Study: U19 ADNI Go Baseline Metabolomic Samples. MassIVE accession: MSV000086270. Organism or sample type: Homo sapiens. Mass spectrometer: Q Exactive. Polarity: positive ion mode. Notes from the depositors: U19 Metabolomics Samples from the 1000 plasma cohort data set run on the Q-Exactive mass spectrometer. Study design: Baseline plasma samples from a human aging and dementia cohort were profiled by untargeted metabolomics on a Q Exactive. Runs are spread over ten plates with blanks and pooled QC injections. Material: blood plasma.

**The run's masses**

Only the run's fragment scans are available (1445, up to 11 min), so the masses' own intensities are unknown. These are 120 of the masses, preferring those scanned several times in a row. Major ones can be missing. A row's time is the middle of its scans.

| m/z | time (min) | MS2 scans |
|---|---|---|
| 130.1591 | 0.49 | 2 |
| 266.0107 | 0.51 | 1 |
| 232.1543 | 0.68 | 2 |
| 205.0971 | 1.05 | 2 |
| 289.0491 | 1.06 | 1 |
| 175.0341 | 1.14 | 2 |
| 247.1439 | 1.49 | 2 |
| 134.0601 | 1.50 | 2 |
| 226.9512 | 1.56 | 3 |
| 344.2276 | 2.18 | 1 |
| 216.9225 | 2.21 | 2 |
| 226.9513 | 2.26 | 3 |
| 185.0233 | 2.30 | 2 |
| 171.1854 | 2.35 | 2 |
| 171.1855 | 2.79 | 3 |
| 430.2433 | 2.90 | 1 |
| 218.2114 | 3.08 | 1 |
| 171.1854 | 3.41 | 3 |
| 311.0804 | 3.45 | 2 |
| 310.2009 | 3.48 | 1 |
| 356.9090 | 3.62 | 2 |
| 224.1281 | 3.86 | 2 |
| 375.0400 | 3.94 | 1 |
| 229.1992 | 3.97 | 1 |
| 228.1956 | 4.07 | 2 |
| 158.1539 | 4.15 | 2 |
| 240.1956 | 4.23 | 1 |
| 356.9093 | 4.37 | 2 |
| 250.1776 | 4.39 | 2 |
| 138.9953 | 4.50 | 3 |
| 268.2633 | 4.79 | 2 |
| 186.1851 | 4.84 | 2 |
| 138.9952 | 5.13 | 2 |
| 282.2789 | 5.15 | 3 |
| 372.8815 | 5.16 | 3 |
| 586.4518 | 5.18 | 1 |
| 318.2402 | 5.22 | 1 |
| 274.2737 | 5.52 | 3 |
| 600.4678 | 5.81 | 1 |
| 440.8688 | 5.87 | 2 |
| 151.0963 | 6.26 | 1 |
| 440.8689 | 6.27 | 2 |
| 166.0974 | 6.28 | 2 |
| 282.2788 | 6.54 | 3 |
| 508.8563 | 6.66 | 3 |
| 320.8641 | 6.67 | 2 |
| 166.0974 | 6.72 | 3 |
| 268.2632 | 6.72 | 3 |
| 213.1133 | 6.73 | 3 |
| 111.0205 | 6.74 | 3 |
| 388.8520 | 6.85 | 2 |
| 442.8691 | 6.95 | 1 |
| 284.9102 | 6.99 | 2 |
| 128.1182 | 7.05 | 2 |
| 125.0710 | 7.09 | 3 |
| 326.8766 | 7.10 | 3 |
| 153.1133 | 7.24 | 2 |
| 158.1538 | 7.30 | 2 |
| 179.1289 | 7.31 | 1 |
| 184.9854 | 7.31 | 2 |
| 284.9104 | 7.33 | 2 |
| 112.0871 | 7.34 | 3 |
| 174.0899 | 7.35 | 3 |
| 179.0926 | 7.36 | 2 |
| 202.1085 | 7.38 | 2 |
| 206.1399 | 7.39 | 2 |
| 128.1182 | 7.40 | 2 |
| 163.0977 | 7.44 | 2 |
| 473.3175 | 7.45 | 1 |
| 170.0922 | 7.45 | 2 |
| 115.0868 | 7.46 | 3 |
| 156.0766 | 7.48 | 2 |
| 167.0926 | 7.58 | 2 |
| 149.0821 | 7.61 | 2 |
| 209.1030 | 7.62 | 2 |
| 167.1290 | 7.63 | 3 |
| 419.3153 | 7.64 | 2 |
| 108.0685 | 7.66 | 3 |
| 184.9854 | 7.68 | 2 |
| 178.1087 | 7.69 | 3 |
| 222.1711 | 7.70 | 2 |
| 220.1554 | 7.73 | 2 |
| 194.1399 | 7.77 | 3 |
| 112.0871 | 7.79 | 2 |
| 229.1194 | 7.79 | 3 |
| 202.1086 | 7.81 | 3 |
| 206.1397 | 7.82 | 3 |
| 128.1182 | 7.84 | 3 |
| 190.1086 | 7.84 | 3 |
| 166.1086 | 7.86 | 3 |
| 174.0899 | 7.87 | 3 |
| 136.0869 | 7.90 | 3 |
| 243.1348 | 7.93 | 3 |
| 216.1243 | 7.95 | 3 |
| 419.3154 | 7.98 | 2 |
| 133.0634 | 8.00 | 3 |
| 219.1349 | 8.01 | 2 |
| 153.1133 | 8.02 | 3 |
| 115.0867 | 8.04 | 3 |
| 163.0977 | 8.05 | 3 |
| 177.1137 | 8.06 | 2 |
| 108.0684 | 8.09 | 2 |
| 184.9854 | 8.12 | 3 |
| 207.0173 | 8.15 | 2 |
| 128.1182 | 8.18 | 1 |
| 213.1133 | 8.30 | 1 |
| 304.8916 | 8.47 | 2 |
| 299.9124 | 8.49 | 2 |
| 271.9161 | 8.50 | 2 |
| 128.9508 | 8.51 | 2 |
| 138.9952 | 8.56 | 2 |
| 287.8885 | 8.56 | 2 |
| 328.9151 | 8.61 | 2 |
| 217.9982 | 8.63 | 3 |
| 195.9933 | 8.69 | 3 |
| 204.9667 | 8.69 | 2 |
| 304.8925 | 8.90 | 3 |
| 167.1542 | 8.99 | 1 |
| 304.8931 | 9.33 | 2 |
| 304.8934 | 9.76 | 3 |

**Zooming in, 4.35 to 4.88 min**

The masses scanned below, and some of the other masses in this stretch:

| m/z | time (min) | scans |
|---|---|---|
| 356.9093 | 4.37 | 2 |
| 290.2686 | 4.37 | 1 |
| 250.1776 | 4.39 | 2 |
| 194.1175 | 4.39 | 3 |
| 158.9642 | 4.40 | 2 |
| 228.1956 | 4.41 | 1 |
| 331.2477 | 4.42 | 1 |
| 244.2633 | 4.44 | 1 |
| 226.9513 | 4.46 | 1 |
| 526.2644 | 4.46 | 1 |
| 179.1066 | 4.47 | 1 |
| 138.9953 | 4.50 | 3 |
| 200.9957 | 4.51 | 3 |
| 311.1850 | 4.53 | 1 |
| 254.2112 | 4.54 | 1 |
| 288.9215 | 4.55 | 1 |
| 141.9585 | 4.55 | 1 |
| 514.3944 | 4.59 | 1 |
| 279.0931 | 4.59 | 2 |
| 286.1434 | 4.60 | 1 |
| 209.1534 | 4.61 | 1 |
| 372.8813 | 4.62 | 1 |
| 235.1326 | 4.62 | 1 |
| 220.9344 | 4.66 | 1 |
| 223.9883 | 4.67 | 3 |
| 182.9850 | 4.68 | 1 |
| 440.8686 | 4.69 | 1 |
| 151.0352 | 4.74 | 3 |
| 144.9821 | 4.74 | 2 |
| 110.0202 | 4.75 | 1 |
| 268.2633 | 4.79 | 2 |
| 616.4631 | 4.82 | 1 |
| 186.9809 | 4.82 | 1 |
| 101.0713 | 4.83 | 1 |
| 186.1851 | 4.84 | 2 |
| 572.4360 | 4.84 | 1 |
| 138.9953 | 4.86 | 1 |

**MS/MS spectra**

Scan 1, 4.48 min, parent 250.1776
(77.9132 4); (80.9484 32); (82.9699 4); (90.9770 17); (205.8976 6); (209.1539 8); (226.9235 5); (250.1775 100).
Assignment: Composition C13H25NNaO2+; not identified further. This ion alone may not settle the call.

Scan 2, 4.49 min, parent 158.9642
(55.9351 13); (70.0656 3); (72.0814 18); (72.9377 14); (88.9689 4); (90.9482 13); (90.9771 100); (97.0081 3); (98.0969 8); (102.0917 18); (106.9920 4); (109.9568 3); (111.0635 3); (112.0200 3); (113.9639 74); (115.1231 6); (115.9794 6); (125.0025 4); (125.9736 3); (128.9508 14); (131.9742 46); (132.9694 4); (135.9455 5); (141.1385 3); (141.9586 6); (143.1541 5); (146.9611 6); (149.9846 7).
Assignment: Reads as salt cluster ion. (p = 0.80)

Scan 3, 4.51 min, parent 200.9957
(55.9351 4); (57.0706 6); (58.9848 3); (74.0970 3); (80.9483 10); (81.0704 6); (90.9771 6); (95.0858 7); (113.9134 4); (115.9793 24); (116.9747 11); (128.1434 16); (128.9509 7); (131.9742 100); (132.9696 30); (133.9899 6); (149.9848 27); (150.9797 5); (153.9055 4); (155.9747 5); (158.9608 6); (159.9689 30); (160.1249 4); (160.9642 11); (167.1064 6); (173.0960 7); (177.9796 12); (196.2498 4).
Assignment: Reads as inorganic or metal-containing ion. (p = 0.80)

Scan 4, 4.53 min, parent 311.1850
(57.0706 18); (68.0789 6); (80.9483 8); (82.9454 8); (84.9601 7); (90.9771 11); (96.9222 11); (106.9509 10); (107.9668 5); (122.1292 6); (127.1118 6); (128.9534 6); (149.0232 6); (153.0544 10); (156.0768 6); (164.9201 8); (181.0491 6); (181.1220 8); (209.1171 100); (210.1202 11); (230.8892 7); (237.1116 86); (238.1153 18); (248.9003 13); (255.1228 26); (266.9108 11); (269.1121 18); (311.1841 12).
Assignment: Tentative composition C17H27O5+. This ion alone may not settle the call. (p = 0.63)

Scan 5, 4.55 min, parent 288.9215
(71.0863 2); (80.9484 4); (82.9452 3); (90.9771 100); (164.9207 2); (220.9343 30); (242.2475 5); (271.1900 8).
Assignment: Reads as inorganic or metal-containing ion. (p = 0.80)

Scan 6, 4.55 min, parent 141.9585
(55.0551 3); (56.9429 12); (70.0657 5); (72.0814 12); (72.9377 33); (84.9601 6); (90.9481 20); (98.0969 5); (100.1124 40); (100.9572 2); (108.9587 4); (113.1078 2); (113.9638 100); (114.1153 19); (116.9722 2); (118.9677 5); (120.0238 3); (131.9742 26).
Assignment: Reads as inorganic or metal-containing ion. (p = 0.80)

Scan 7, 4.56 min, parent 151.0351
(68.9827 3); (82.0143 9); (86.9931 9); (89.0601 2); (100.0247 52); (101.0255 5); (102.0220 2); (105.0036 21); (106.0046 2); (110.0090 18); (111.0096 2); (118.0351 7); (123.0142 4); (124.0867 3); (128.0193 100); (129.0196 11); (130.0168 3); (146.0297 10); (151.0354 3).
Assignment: Probably not a sample metabolite as such: magnesium adduct ion, MgC5H7N2O2+. (p = 0.79)

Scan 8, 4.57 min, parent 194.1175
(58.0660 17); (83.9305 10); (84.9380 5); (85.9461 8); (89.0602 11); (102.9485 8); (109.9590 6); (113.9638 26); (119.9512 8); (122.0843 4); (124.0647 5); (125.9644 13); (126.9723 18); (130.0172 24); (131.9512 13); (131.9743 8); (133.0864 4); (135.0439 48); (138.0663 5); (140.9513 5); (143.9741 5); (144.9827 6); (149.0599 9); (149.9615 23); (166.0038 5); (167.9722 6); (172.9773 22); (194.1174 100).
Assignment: Composition C11H16NO2+; not identified further. This scan alone may not settle the call.

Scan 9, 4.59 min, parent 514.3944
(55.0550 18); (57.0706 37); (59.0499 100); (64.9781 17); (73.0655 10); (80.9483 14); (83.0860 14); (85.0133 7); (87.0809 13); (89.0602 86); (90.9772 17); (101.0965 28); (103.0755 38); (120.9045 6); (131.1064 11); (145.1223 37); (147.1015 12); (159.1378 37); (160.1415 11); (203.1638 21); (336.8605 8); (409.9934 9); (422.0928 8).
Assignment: Assigned ions: 103.0755 C5H11O2+, 89.0602 C4H9O2+, 59.0499 C3H7O+. Tentative composition C25H56NO9+. (p = 0.58)

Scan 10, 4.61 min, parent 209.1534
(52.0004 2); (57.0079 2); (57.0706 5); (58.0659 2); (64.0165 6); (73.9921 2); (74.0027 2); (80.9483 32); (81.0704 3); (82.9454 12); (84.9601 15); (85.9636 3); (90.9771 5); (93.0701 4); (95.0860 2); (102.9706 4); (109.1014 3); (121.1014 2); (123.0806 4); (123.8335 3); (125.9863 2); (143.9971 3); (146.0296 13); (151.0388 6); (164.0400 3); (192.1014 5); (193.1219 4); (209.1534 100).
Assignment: Composition C13H21O2+; not identified further. This scan alone may not settle the call.

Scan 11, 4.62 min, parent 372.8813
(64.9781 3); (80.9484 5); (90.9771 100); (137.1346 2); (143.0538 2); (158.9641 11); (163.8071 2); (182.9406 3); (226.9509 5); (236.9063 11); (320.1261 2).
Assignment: Reads as inorganic or metal-containing ion. (p = 0.80)

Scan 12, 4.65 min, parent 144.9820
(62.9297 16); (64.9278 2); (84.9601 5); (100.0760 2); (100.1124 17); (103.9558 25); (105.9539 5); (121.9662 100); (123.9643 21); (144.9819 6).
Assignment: Reads as inorganic or metal-containing ion. (p = 0.80)

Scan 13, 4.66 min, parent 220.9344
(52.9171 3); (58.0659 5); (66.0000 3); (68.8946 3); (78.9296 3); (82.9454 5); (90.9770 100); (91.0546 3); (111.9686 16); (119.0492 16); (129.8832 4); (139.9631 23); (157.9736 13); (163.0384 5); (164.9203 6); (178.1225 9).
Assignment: Reads as inorganic or metal-containing ion. (p = 0.80)

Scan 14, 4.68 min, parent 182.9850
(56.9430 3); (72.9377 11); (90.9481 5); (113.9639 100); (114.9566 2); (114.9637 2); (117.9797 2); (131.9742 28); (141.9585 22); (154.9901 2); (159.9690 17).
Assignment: Reads as inorganic or metal-containing ion. (p = 0.80)

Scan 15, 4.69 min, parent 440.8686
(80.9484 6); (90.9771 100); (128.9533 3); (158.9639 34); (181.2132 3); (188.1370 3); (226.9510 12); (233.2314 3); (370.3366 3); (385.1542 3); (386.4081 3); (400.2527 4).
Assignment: Reads as inorganic or metal-containing ion. (p = 0.80)

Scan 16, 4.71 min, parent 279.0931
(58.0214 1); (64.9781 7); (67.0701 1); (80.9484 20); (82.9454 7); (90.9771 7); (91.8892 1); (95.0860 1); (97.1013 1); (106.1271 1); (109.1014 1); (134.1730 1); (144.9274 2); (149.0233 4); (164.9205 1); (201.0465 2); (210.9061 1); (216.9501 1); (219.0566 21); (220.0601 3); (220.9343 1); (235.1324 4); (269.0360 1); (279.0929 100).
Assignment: Composition C18H16OP+; not identified further. This scan alone may not settle the call.

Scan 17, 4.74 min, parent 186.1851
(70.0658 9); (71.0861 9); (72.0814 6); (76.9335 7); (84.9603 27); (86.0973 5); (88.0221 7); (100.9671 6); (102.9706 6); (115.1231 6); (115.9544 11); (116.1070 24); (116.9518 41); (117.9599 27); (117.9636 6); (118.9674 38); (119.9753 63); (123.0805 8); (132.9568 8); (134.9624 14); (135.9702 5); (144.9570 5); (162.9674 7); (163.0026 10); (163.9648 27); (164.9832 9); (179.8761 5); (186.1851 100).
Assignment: Fragments: 116.1070 C6H14NO+, 86.0973 C5H12N+, 72.0814 C4H10N+, 71.0861 C5H11+, 70.0658 C4H8N+. Tentative composition C11H24NO+. Much of the strong signal is not assigned to this ion.

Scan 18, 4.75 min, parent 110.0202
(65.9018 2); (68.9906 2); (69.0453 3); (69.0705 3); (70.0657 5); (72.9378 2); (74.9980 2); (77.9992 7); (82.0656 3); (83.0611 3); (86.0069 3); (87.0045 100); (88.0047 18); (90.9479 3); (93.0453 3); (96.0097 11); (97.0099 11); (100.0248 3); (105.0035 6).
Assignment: Reads as inorganic or metal-containing ion. (p = 0.91)

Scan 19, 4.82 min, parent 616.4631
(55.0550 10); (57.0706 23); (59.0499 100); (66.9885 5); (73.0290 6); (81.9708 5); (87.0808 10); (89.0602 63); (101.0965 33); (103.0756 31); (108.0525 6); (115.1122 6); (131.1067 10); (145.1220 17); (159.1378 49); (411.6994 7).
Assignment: Fragment formulas: 89.0602 C4H9O2+, 59.0499 C3H7O+. [M+NH4]+ of C30H62O11; a weak lead is CCCCCCCCCCOCCOCCOCCOCCOCCOCCOCCOCCOCCOCCO or something close to it. (p = 0.51)

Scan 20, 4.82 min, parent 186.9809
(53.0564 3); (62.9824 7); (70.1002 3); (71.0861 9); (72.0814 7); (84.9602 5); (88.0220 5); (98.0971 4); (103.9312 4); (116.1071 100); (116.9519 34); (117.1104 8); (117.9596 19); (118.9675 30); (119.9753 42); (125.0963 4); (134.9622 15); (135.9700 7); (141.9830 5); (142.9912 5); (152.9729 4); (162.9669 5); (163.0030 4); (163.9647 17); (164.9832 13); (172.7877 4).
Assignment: Reads as inorganic or metal-containing ion. (p = 0.65)

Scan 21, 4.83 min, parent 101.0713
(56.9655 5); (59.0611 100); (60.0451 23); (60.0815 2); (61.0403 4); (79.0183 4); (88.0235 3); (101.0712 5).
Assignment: Assigned ions: 60.0451 C2H6NO+, 59.0611 C2H7N2+. Ion C4H9N2O+, likely [M+H]+ of C4H8N2O; structure open. (p = 0.80).
Possible structures for C4H8N2O [M+H]+ (probability):
- 0.19 N-(1-aminoethenyl)acetamide, C=C(N)NC(C)=O
- 0.07 N-(methyliminomethyl)acetamide, CN=CNC(C)=O
- 0.74 something else

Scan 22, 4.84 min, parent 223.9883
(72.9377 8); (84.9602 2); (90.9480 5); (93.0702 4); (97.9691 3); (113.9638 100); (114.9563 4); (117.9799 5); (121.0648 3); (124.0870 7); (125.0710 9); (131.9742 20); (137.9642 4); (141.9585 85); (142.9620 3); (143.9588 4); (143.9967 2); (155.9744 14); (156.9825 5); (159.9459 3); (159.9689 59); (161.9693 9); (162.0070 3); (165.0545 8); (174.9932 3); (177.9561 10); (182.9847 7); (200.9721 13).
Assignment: Reads as inorganic or metal-containing ion. (p = 0.80)

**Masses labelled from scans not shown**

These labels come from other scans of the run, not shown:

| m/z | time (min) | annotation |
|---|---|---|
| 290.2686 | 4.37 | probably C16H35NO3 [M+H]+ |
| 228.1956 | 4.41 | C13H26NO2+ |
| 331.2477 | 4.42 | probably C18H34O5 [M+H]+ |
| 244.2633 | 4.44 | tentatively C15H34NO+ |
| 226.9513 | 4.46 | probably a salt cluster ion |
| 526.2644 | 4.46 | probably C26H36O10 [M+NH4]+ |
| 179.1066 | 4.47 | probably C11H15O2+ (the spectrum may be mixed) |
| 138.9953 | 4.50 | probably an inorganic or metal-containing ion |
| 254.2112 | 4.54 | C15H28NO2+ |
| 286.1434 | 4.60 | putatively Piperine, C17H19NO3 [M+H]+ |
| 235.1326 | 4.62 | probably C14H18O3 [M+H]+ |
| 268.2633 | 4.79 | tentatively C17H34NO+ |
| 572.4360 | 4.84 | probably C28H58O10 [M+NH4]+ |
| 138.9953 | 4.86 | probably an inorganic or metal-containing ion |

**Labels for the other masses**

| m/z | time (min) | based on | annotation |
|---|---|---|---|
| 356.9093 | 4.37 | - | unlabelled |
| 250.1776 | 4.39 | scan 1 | probably C13H25NNaO2+ |
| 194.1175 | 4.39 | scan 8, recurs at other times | probably C11H16NO2+ (perhaps background, or a peak's tail) |
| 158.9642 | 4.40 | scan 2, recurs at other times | probably a salt cluster ion (perhaps background, or a peak's tail) |
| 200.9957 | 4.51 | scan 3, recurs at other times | probably an inorganic or metal-containing ion (perhaps background, or a peak's tail) |
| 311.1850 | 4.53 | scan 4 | tentatively C17H27O5+ |
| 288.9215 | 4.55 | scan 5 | probably an inorganic or metal-containing ion |
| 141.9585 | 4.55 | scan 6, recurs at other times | probably an inorganic or metal-containing ion (perhaps background, or a peak's tail) |
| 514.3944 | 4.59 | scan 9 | tentatively C25H56NO9+ |
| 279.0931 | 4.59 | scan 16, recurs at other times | probably C18H16OP+ (perhaps background, or a peak's tail) |
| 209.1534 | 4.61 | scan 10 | probably C13H21O2+ |
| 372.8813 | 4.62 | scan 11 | probably an inorganic or metal-containing ion |
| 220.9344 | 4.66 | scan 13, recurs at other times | probably an inorganic or metal-containing ion (perhaps background, or a peak's tail) |
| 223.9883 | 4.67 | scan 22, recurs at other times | probably an inorganic or metal-containing ion (perhaps background, or a peak's tail) |
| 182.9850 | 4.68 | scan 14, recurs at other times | probably an inorganic or metal-containing ion (perhaps background, or a peak's tail) |
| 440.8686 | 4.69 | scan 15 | probably an inorganic or metal-containing ion |
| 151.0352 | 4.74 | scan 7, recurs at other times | probably a magnesium adduct ion (perhaps background, or a peak's tail) |
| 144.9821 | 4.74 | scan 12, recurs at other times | probably an inorganic or metal-containing ion (perhaps background, or a peak's tail) |
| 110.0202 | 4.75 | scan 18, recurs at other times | probably an inorganic or metal-containing ion (perhaps background, or a peak's tail) |
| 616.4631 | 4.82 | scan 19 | tentatively CCCCCCCCCCOCCOCCOCCOCCOCCOCCOCCOCCOCCOCCO or an isomer, C30H62O11 [M+NH4]+, usually a lab contaminant |
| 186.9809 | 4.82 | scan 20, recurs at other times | probably an inorganic or metal-containing ion (perhaps background, or a peak's tail) |
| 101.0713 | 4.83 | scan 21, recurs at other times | probably C4H8N2O [M+H]+ (perhaps background, or a peak's tail) |
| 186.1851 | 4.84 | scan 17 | tentatively C11H24NO+ (the spectrum may be mixed) |